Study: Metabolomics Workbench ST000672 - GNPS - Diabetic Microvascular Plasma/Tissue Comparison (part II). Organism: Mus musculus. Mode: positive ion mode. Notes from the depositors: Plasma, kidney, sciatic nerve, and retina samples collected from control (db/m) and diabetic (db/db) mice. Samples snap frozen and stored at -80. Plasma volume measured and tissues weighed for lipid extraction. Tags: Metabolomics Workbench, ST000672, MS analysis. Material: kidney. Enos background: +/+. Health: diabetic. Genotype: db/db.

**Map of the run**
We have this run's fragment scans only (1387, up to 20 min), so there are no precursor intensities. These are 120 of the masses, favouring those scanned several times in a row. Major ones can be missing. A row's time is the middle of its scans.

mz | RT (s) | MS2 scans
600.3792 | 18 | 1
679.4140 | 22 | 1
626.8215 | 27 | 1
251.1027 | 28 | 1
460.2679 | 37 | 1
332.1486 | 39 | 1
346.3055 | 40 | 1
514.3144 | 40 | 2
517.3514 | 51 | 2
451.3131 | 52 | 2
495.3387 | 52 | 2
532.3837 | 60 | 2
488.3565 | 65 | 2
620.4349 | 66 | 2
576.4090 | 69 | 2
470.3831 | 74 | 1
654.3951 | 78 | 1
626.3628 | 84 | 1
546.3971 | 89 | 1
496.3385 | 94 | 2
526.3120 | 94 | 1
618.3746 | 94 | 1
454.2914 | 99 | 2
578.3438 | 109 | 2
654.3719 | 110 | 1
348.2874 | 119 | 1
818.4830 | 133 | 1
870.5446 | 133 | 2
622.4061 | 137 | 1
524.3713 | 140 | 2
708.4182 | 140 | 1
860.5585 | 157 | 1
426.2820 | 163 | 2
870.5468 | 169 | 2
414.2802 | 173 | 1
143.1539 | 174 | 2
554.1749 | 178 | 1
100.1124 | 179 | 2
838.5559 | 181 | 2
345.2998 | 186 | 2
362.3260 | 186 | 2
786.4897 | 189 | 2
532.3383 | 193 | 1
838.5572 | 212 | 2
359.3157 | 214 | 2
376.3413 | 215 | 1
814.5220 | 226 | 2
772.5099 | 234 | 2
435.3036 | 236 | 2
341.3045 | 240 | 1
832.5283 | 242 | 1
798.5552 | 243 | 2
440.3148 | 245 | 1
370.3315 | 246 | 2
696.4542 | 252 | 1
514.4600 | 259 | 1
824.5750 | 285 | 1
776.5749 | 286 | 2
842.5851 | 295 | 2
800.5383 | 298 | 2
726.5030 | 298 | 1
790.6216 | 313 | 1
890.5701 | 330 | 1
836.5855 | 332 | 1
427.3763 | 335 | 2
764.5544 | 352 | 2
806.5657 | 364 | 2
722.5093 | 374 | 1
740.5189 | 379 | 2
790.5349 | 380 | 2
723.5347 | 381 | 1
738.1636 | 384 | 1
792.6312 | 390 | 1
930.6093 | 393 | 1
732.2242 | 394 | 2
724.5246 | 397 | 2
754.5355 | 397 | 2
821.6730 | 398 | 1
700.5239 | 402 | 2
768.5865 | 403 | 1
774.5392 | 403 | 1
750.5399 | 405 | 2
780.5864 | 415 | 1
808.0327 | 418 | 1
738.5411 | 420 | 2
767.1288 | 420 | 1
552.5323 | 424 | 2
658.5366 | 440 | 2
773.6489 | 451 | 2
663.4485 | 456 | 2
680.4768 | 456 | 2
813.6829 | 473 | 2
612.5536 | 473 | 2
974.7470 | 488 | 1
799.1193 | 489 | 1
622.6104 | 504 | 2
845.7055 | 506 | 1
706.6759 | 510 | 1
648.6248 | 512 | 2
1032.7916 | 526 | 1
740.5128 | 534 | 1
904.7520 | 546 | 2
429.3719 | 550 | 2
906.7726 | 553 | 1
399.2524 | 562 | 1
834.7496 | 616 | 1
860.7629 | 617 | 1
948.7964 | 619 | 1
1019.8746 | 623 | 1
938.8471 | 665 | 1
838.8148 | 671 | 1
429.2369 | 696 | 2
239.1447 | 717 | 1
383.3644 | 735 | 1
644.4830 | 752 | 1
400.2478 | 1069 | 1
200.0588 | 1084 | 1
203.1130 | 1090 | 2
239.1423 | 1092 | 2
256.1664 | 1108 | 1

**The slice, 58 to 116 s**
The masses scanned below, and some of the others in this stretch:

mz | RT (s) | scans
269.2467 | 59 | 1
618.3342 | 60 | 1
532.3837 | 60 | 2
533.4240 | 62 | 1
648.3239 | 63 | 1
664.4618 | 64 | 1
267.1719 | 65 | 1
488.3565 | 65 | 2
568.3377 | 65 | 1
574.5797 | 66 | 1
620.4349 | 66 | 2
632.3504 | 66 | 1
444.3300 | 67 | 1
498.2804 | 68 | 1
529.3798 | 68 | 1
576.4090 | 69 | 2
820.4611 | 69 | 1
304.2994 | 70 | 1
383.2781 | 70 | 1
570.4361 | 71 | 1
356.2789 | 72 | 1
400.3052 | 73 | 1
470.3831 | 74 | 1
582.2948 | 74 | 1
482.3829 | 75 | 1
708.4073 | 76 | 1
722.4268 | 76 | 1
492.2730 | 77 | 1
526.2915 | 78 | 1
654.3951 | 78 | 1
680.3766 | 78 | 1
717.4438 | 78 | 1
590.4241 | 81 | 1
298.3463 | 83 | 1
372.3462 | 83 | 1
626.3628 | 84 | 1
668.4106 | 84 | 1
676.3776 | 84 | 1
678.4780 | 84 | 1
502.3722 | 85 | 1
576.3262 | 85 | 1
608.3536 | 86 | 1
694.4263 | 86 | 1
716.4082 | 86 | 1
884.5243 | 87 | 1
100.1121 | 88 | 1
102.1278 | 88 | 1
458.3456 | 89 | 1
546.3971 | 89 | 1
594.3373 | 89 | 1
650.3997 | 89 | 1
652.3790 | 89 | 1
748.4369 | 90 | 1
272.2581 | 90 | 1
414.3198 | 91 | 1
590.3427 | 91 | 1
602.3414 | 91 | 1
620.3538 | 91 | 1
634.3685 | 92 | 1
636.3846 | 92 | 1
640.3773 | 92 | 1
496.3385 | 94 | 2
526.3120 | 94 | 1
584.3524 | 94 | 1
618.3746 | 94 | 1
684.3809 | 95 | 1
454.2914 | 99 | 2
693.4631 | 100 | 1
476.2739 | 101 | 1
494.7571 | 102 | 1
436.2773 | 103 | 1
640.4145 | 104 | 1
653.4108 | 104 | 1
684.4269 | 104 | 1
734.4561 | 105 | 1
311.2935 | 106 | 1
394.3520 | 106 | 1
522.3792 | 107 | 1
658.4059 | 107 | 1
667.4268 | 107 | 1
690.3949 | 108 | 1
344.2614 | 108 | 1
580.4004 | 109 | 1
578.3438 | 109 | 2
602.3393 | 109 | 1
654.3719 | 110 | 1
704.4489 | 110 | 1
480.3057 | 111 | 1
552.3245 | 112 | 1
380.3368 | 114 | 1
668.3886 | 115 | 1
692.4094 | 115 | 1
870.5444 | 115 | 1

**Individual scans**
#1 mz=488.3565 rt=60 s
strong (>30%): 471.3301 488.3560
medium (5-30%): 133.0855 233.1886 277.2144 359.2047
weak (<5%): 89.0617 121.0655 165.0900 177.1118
Tentatively CC(C)(C)CC(C)(C)c1ccc(OCCOCCOCCOCCOCCOCCO)cc1 or a related isomer (C26H46O7, [M+NH4]+). Class: Benzene and substituted derivatives.
Ranked candidates for C26H46O7 [M+NH4]+: CC(C)(C)CC(C)(C)c1ccc(OCCOCCOCCOCCOCCOCCO)cc1: 0.46 | other: 0.54
Annotated peaks: 121.0655 C8H9O+ | 165.0900 C10H13O2+ | 233.1886 C16H25O+ | 359.2047 C18H31O7+ | 471.3301 C26H47O7+ (loss of NH3) | 488.3560 C26H50NO7+ (precursor)

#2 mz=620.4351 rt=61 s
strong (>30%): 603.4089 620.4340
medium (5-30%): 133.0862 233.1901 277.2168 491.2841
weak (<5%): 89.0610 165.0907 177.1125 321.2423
[M+NH4]+ of C32H58O10; best candidate, uncertain: Igepal CA, CC(C)(C)CC(C)(C)c1ccc(OCCOCCOCCOCCOCCOCCOCCOCCOCCO)cc1.
Ranked candidates for C32H58O10 [M+NH4]+: Igepal CA, CC(C)(C)CC(C)(C)c1ccc(OCCOCCOCCOCCOCCOCCOCCOCCOCCO)cc1: 0.57 | CCCCCCCCc1ccc(OCCOCCOCCOCCOCCOCCOCCOCCOCCO)cc1: 0.13 | other: 0.30
Annotated peaks: 133.0862 C6H13O3+ | 165.0907 C10H13O2+ | 177.1125 C8H17O4+ | 233.1901 C16H25O+ | 277.2168 C18H29O2+ | 321.2423 C20H33O3+ | 491.2841 C24H43O10+ | 603.4089 C32H59O10+ (loss of NH3) | 620.4340 C32H62NO10+ (precursor)

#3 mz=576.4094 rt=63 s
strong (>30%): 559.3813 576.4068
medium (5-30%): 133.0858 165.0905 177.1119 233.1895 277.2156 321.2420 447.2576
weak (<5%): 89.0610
[M+NH4]+ of C30H54O9, probably Anapoe-X-114, CC(C)(C)CC(C)(C)c1ccc(OCCOCCOCCOCCOCCOCCOCCOCCO)cc1. Class: Benzene and substituted derivatives.
Ranked candidates for C30H54O9 [M+NH4]+: Anapoe-X-114, CC(C)(C)CC(C)(C)c1ccc(OCCOCCOCCOCCOCCOCCOCCOCCO)cc1: 0.73 | CCCCCCCCc1ccc(OCCOCCOCCOCCOCCOCCOCCOCCO)cc1: 0.04 | other: 0.23
Annotated peaks: 133.0858 C6H13O3+ from *CCOCCOCCO | 165.0905 C10H13O2+ | 177.1119 C8H17O4+ from *CCOCCOCCOCCO | 233.1895 C16H25O+ from *CCOc1ccc(C(C)(C)CC(C)(C)C)cc1 | 277.2156 C18H29O2+ from *CCOCCOc1ccc(C(C)(C)CC(C)(C)C)cc1 | 447.2576 C22H39O9+ from *c1ccc(OCCOCCOCCOCCOCCOCCOCCOCCO)cc1 | 559.3813 C30H55O9+ (loss of NH3) | 576.4068 C30H58NO9+ (precursor)

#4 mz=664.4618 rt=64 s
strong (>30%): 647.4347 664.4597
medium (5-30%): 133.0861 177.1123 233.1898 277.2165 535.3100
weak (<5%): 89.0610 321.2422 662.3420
Likely formula C34H62O11 ([M+NH4]+, ion C34H66NO11+). Class: Benzene and substituted derivatives.
Ranked candidates for C34H62O11 [M+NH4]+: Oxtoxynol-10, CC(C)(C)CC(C)(C)c1ccc(OCCOCCOCCOCCOCCOCCOCCOCCOCCOCCO)cc1: 0.48 | other: 0.52
Annotated peaks: 133.0861 C6H13O3+ | 177.1123 C8H17O4+ | 233.1898 C16H25O+ | 277.2165 C18H29O2+ | 321.2422 C20H33O3+ | 535.3100 C26H47O11+ | 647.4347 C34H63O11+ (loss of NH3) | 664.4597 C34H66NO11+ (precursor)

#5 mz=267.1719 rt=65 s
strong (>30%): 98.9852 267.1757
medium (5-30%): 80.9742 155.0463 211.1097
Tributyl phosphate, CCCCOP(=O)(OCCCC)OCCCC; C12H27O4P, [M+H]+. No standard was run.
Ranked candidates for C12H27O4P [M+H]+: Tributyl phosphate, CCCCOP(=O)(OCCCC)OCCCC: 0.92 | other: 0.08
Annotated peaks: 80.9742 H2O3P+ | 98.9852 H4O4P+ | 155.0463 C4H12O4P+ | 211.1097 C8H20O4P+ from *OP(=O)(OCCCC)OCCCC

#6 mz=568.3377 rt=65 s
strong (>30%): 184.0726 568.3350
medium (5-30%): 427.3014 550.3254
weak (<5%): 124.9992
Ranked ion formulas (unconfirmed): C30H51NO7P+ 0.90. If right, neutral C30H50NO7P, [M+H]+. If C30H51NO7P+: fragment formulas: 550.3254 C30H49NO6P+, 124.9992 C2H6O4P+. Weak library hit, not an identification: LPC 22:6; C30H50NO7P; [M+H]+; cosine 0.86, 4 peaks.

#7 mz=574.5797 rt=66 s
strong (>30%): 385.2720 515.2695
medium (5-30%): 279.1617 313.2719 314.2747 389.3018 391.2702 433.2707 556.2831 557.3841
No formula scored well. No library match.

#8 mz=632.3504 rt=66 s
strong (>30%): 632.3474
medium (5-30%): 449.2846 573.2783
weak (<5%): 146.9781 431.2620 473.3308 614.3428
Mass differences fit C3H9N to 573.2783. Ranked ion formulas (unconfirmed): C29H56NNaO10P+ 0.38. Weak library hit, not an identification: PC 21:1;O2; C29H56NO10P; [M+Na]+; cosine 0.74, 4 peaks.

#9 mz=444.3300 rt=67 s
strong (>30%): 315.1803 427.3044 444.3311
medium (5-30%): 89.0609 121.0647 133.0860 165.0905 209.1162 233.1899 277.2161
[M+NH4]+ of C24H42O6, probably CC(C)(C)CC(C)(C)c1ccc(OCCOCCOCCOCCOCCO)cc1. Class: Benzene and substituted derivatives.
Ranked candidates for C24H42O6 [M+NH4]+: CC(C)(C)CC(C)(C)c1ccc(OCCOCCOCCOCCOCCO)cc1: 0.74 | CCCCCC(C)(C)c1ccc(OCCOCCOCCOCCOCCO)cc1: 0.05 | other: 0.21
Annotated peaks: 121.0647 C8H9O+ | 165.0905 C10H13O2+ | 209.1162 C12H17O3+ | 233.1899 C16H25O+ from *CCOc1ccc(C(C)(C)CC(C)(C)C)cc1 | 315.1803 C16H27O6+ from *c1ccc(OCCOCCOCCOCCOCCO)cc1 | 427.3044 C24H43O6+ (loss of NH3) | 444.3311 C24H46NO6+ (precursor)

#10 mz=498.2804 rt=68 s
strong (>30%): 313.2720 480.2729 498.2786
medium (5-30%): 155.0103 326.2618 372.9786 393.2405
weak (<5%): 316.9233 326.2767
Mass differences fit H2O to 480.2729. Ranked ion formulas (unconfirmed): C22H45NO9P+ 0.87. If right, neutral C22H44NO9P, [M+H]+. If C22H45NO9P+: assigned product ions: 480.2729 C22H43NO8P+, 393.2405 C19H38O6P+, 313.2720 C19H37O3+, 155.0103 C3H8O5P+. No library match. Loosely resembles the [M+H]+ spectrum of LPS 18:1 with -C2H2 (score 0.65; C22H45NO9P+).

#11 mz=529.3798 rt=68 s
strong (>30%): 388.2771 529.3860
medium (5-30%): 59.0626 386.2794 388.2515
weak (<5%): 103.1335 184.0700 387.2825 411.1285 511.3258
Tentative composition C28H53N2O7+. This ion alone may not settle the call.

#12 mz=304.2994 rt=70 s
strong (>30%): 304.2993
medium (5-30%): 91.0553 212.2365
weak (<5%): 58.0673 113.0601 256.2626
[M]+ of C21H38N: Benzododecinium, CCCCCCCCCCCC[N+](C)(C)Cc1ccccc1, or an isomer much like it.
Annotated peaks: 91.0553 C7H7+ | 212.2365 C14H30N+ (loss of C7H8) | 304.2993 C21H38N+ (precursor)

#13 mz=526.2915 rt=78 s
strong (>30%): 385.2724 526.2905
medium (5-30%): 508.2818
lysophosphatidylethanolamine; LPE 22:6; C27H44NO7P; [M+H]+.
Annotated peaks: 508.2818 C27H43NO6P+ (loss of H2O) | 526.2905 C27H45NO7P+ (precursor)

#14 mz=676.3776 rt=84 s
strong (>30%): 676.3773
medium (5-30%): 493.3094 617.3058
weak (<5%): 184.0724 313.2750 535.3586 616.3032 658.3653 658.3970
Mass differences fit C3H9N to 617.3058. Ranked ion formulas (unconfirmed): C35H54N3O10+ 0.13. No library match.

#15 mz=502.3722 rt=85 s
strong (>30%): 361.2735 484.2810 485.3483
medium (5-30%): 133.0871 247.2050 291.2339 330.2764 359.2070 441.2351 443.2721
The ion is C27H52NO7+.

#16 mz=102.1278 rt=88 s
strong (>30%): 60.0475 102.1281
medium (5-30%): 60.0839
Tentative composition C6H16N+.

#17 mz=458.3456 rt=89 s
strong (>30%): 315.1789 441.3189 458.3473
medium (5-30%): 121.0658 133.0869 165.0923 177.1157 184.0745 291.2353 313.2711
Likely formula C25H44O6 ([M+NH4]+, ion C25H48NO6+). Class: Benzene and substituted derivatives.
Ranked candidates for C25H44O6 [M+NH4]+: CCCCCCC(C)(C)c1ccc(OCCOCCOCCOCCOCCO)cc1: 0.50 | CCCCCCCCCc1ccc(OCCOCCOCCOCCOCCO)cc1: 0.06 | CCC(C)CCC(CC)c1ccc(OCCOCCOCCOCCOCCO)cc1: 0.04 | CCCCCC(C)(CC)c1ccc(OCCOCCOCCOCCOCCO)cc1: 0.04 | other: 0.36
Annotated peaks: 121.0658 C8H9O+ | 165.0923 C10H13O2+ | 315.1789 C16H27O6+ | 441.3189 C25H45O6+ (loss of NH3) | 458.3473 C25H48NO6+ (precursor)

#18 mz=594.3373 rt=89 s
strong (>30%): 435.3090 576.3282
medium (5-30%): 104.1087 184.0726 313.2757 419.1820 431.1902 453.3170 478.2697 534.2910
Mass differences fit H2O to 576.3282. Ranked ion formulas (unconfirmed): C30H48N3O9+ 0.18. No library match.

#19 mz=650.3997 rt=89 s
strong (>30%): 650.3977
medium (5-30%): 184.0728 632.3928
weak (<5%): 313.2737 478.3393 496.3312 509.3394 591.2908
Likely formula C32H60NO10P ([M+H]+, ion C32H61NO10P+). Class: Glycerophospholipids.
Annotated peaks: 313.2737 C19H37O3+ | 496.3312 C28H49O5P+• | 509.3394 C29H50O5P+ | 632.3928 C32H59NO9P+ (loss of H2O) | 650.3977 C32H61NO10P+ (precursor)

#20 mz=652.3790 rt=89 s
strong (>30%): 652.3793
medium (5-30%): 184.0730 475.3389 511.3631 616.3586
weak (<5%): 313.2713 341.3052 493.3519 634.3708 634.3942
Tentative composition C31H59NO11P+. This ion alone may not settle the call.
Annotated peaks: 341.3052 C21H41O3+ | 475.3389 C29H47O5+ | 493.3519 C29H49O6+ | 511.3631 C29H51O7+ | 616.3586 C31H55NO9P+ (loss of 2 H2O) | 634.3708 C31H57NO10P+ (loss of H2O) | 652.3793 C31H59NO11P+ (precursor)

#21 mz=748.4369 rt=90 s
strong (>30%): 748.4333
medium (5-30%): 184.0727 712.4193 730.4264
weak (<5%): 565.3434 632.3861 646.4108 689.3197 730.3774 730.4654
Mass differences fit 2 H2O to 712.4193. Ranked ion formulas (unconfirmed): C44H62NO9+ 0.49. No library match.

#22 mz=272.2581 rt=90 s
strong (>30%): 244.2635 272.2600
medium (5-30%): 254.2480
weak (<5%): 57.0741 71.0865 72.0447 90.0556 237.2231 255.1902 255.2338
Likely formula C16H33NO2 ([M+H]+, ion C16H34NO2+).
Annotated peaks: 71.0865 C5H11+ | 72.0447 C3H6NO+ | 90.0556 C3H8NO2+ | 237.2231 C16H29O+ (loss of H2O + NH3) | 244.2635 C15H34NO+ (loss of CO) | 254.2480 C16H32NO+ (loss of H2O) | 255.2338 C16H31O2+ (loss of NH3) | 272.2600 C16H34NO2+ (precursor)

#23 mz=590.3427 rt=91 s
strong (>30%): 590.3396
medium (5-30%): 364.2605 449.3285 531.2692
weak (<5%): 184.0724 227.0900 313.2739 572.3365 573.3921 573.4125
Mass differences fit H2O to 572.3365, C2H8NO4P to 449.3285. No formula scored well. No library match.

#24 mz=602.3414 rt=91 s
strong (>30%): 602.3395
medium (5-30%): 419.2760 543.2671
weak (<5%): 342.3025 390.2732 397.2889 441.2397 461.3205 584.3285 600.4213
A weak lead: PC 20:1;O, C28H54NO9P, [M+Na]+.
Annotated peaks: 342.3025 C20H40NO3+ | 390.2732 C18H42NNaO4P+ | 419.2760 C23H40NaO5+ | 441.2397 C21H39NaO6P+ | 461.3205 C26H46NaO5+ | 543.2671 C25H45NaO9P+ (loss of C3H9N) | 584.3285 C28H52NNaO8P+ (loss of H2O) | 602.3395 C28H54NNaO9P+ (precursor)

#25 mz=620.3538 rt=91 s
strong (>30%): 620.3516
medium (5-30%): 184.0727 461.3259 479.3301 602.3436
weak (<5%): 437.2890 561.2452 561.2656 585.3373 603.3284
Tentative composition C30H55NO10P+.
Annotated peaks: 437.2890 C25H41O6+ | 461.3259 C28H45O5+ | 479.3301 C28H48O4P+ | 602.3436 C30H53NO9P+ (loss of H2O) | 603.3284 C30H52O10P+ (loss of NH3) | 620.3516 C30H55NO10P+ (precursor)

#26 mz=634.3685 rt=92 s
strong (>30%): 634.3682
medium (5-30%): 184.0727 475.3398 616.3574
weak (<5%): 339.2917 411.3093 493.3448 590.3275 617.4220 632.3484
The ion is C31H57NO10P+. Class: Glycerophospholipids.
Annotated peaks: 411.3093 C24H43O5+ | 475.3398 C29H47O5+ | 493.3448 C29H50O4P+ | 616.3574 C31H55NO9P+ (loss of H2O) | 634.3682 C31H57NO10P+ (precursor)

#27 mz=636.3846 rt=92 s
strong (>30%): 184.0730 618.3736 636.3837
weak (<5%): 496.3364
Tentative composition C31H59NO10P+.
Annotated peaks: 496.3364 C24H51NO7P+ | 618.3736 C31H57NO9P+ (loss of H2O)

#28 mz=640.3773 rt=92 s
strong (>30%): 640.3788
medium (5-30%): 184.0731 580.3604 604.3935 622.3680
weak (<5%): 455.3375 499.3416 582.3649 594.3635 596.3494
Mass differences fit H2O to 622.3680, C2H4O2 to 580.3604. Ranked ion formulas (unconfirmed): C32H54N3O10+ 0.27. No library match.

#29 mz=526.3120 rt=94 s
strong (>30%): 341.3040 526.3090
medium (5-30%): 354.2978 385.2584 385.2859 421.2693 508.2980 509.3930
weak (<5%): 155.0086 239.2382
No formula scored well. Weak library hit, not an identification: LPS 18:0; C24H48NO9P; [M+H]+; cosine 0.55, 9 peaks. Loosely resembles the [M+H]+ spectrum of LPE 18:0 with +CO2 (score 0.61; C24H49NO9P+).

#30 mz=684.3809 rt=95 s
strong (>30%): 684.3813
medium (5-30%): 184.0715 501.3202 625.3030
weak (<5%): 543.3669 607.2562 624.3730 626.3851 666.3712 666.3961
Tentative composition C33H60NNaO10P+. Class: Glycerophospholipids.
Annotated peaks: 666.3712 C33H58NNaO9P+ (loss of H2O) | 684.3813 C33H60NNaO10P+ (precursor)

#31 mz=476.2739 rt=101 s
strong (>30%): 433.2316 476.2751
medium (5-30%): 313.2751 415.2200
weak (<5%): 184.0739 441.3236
A weak lead: LPE 16:0, C21H44NO7P, [M+Na]+.
Annotated peaks: 313.2751 C19H37O3+ | 415.2200 C19H37NaO6P+ (loss of C2H7NO) | 433.2316 C19H39NaO7P+ (loss of C2H5N) | 476.2751 C21H44NNaO7P+ (precursor)

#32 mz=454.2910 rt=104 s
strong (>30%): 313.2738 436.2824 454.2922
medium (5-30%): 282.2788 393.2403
Appears at about the same time as scan 31, and together they fit one molecule, C21H44NO7P, as [M+Na]+ there and [M+H]+ here. LPE 16:0, C21H44NO7P, [M+H]+; lysophosphatidylethanolamine by its class-specific fragments.
Annotated peaks: 282.2788 C18H36NO+ | 313.2738 C19H37O3+ | 393.2403 C19H38O6P+ (loss of C2H7NO) | 436.2824 C21H43NO6P+ (loss of H2O) | 454.2922 C21H45NO7P+ (precursor)

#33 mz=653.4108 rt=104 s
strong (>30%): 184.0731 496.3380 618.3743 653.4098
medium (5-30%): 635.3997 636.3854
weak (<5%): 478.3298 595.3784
Tentative composition C31H62N2O10P+.
Annotated peaks: 478.3298 C24H49NO6P+ | 496.3380 C24H51NO7P+ | 618.3743 C31H57NO9P+ (loss of H2O + NH3) | 635.3997 C31H60N2O9P+ (loss of H2O) | 636.3854 C31H59NO10P+ (loss of NH3) | 653.4098 C31H62N2O10P+ (precursor)

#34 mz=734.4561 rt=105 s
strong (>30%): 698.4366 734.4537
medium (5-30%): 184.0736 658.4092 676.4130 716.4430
Mass differences fit 2 H2O to 698.4366. Ranked ion formulas (unconfirmed): C39H64N3O10+ 0.17. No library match.

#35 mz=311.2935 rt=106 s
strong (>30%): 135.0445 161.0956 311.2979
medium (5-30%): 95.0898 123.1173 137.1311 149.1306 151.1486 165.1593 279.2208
By mass alone: 151.1486 C11H19+, 123.1173 C9H15+. No formula scored well. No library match.

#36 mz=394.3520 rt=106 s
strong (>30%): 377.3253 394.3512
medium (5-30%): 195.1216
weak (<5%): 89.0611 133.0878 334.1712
Likely formula C21H44O5 ([M+NH4]+, ion C21H48NO5+). This scan alone may not settle the call.
Annotated peaks: 195.1216 C8H19O5+ | 377.3253 C21H45O5+ (loss of NH3) | 394.3512 C21H48NO5+ (precursor)

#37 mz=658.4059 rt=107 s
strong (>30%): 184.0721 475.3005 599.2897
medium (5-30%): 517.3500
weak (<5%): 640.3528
Likely formula C34H60NO9P ([M+H]+, ion C34H61NO9P+). Class: Glycerophospholipids.
Annotated peaks: 475.3005 C21H48O9P+

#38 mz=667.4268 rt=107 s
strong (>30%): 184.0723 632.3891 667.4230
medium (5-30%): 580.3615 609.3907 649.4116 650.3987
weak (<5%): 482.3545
Ranked ion formulas (unconfirmed): C37H60N2NaO7+ 0.10. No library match.

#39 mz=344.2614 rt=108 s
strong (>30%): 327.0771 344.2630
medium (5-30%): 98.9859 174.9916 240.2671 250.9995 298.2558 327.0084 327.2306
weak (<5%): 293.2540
Tentative composition C19H38NO2S+.

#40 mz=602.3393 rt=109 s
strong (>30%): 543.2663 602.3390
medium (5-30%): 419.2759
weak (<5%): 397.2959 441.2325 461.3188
A weak lead: PC 20:1;O, C28H54NO9P, [M+Na]+.
Annotated peaks: 397.2959 C23H41O5+ | 419.2759 C23H40NaO5+ | 461.3188 C26H47NaO3P+ | 543.2663 C25H45NaO9P+ (loss of C3H9N) | 602.3390 C28H54NNaO9P+ (precursor)

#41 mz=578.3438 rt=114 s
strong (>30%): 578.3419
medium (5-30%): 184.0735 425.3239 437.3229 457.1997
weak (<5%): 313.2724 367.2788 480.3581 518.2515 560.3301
Tentative composition C28H53NO9P+.

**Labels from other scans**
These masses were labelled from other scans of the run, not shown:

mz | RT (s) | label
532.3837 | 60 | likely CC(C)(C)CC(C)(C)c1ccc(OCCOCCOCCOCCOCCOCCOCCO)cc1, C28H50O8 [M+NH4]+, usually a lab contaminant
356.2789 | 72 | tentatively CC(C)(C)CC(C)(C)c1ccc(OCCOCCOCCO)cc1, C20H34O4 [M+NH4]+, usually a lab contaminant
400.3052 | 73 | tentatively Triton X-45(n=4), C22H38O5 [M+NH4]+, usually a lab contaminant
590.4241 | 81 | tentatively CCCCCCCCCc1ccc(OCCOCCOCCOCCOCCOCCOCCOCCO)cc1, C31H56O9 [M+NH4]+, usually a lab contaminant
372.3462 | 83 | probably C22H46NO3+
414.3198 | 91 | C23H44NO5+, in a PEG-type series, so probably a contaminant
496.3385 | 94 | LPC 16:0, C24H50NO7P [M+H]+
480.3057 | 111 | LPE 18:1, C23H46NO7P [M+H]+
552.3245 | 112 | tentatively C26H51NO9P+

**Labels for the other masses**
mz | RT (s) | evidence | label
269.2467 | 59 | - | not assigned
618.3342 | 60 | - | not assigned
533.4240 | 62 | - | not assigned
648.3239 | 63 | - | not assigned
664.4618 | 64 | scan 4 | probably C34H62O11 [M+NH4]+, in a PEG-type series, so probably a contaminant
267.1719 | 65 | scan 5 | Tributyl phosphate, C12H27O4P [M+H]+, usually a lab contaminant
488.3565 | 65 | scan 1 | tentatively CC(C)(C)CC(C)(C)c1ccc(OCCOCCOCCOCCOCCOCCO)cc1 or an isomer, C26H46O7 [M+NH4]+, usually a lab contaminant
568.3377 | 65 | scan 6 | not assigned
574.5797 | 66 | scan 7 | not assigned
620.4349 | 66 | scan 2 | tentatively Igepal CA, C32H58O10 [M+NH4]+, usually a lab contaminant
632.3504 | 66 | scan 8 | not assigned
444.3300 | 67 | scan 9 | likely CC(C)(C)CC(C)(C)c1ccc(OCCOCCOCCOCCOCCO)cc1, C24H42O6 [M+NH4]+, usually a lab contaminant
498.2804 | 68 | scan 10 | not assigned
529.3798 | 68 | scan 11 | tentatively C28H53N2O7+
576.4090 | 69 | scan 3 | likely Anapoe-X-114, C30H54O9 [M+NH4]+, usually a lab contaminant
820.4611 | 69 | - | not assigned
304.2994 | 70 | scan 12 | Benzododecinium or an isomer, C21H38N [M]+, usually a lab contaminant
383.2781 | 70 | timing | probably [M+H]+ of the molecule that gives 400.3052 (tentatively Triton X-45(n=4)), usually a lab contaminant
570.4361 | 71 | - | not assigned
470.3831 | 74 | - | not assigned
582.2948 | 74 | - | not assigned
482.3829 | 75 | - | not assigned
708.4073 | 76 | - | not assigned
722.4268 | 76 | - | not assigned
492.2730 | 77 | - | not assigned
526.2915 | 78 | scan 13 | LPE 22:6, C27H44NO7P [M+H]+
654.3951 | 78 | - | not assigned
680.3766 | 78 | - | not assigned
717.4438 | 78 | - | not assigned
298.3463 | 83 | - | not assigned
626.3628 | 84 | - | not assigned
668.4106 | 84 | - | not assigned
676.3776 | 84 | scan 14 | not assigned
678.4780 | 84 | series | probably an ethoxylated polymer, one of a series with steps of C2H4O
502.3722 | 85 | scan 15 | probably C27H52NO7+, in a PEG-type series, so probably a contaminant
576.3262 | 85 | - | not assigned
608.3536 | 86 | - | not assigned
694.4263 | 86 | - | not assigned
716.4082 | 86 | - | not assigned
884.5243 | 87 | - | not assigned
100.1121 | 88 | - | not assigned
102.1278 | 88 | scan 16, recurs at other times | tentatively C6H16N+ (perhaps background, or a peak's tail)
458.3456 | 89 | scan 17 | probably C25H44O6 [M+NH4]+, in a PEG-type series, so probably a contaminant
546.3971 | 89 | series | probably an ethoxylated polymer, one of a series with steps of C2H4O
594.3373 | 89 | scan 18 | not assigned
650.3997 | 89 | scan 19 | probably C32H60NO10P [M+H]+
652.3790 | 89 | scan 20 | tentatively C31H59NO11P+
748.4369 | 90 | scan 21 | not assigned
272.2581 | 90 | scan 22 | probably C16H33NO2 [M+H]+
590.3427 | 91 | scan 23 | not assigned
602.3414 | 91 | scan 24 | tentatively PC 20:1;O, C28H54NO9P [M+Na]+
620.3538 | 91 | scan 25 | tentatively C30H55NO10P+
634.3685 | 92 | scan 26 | C31H57NO10P+
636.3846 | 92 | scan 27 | tentatively C31H59NO10P+
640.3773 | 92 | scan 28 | not assigned
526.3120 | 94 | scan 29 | not assigned
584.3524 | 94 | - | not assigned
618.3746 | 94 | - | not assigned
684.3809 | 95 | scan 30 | tentatively C33H60NNaO10P+
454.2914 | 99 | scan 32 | LPE 16:0, C21H44NO7P [M+H]+
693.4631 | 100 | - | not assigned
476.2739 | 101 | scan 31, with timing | probably [M+Na]+ of the molecule that gives 454.2914 (LPE 16:0)
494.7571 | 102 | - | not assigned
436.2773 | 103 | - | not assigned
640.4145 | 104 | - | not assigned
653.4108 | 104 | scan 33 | tentatively C31H62N2O10P+
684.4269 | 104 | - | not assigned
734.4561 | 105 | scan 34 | not assigned
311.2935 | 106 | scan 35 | not assigned
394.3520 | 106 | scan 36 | probably C21H44O5 [M+NH4]+
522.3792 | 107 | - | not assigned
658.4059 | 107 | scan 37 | probably C34H60NO9P [M+H]+
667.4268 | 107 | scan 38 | not assigned
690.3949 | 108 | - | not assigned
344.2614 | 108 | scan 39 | tentatively C19H38NO2S+
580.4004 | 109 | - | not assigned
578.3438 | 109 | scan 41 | tentatively C28H53NO9P+
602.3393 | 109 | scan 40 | tentatively PC 20:1;O, C28H54NO9P [M+Na]+
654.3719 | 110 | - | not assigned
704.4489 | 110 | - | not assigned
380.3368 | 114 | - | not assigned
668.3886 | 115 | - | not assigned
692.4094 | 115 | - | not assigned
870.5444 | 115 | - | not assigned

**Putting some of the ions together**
- At 73 s, 2 masses probably come from one molecule, tentatively Triton X-45(n=4) (C22H38O5), usually a lab contaminant: 400.3052 [M+NH4]+ and 383.2781 [M+H]+.
- At 99 s, 2 masses probably come from one molecule, LPE 16:0 (C21H44NO7P): 454.2914 [M+H]+ and 476.2739 [M+Na]+.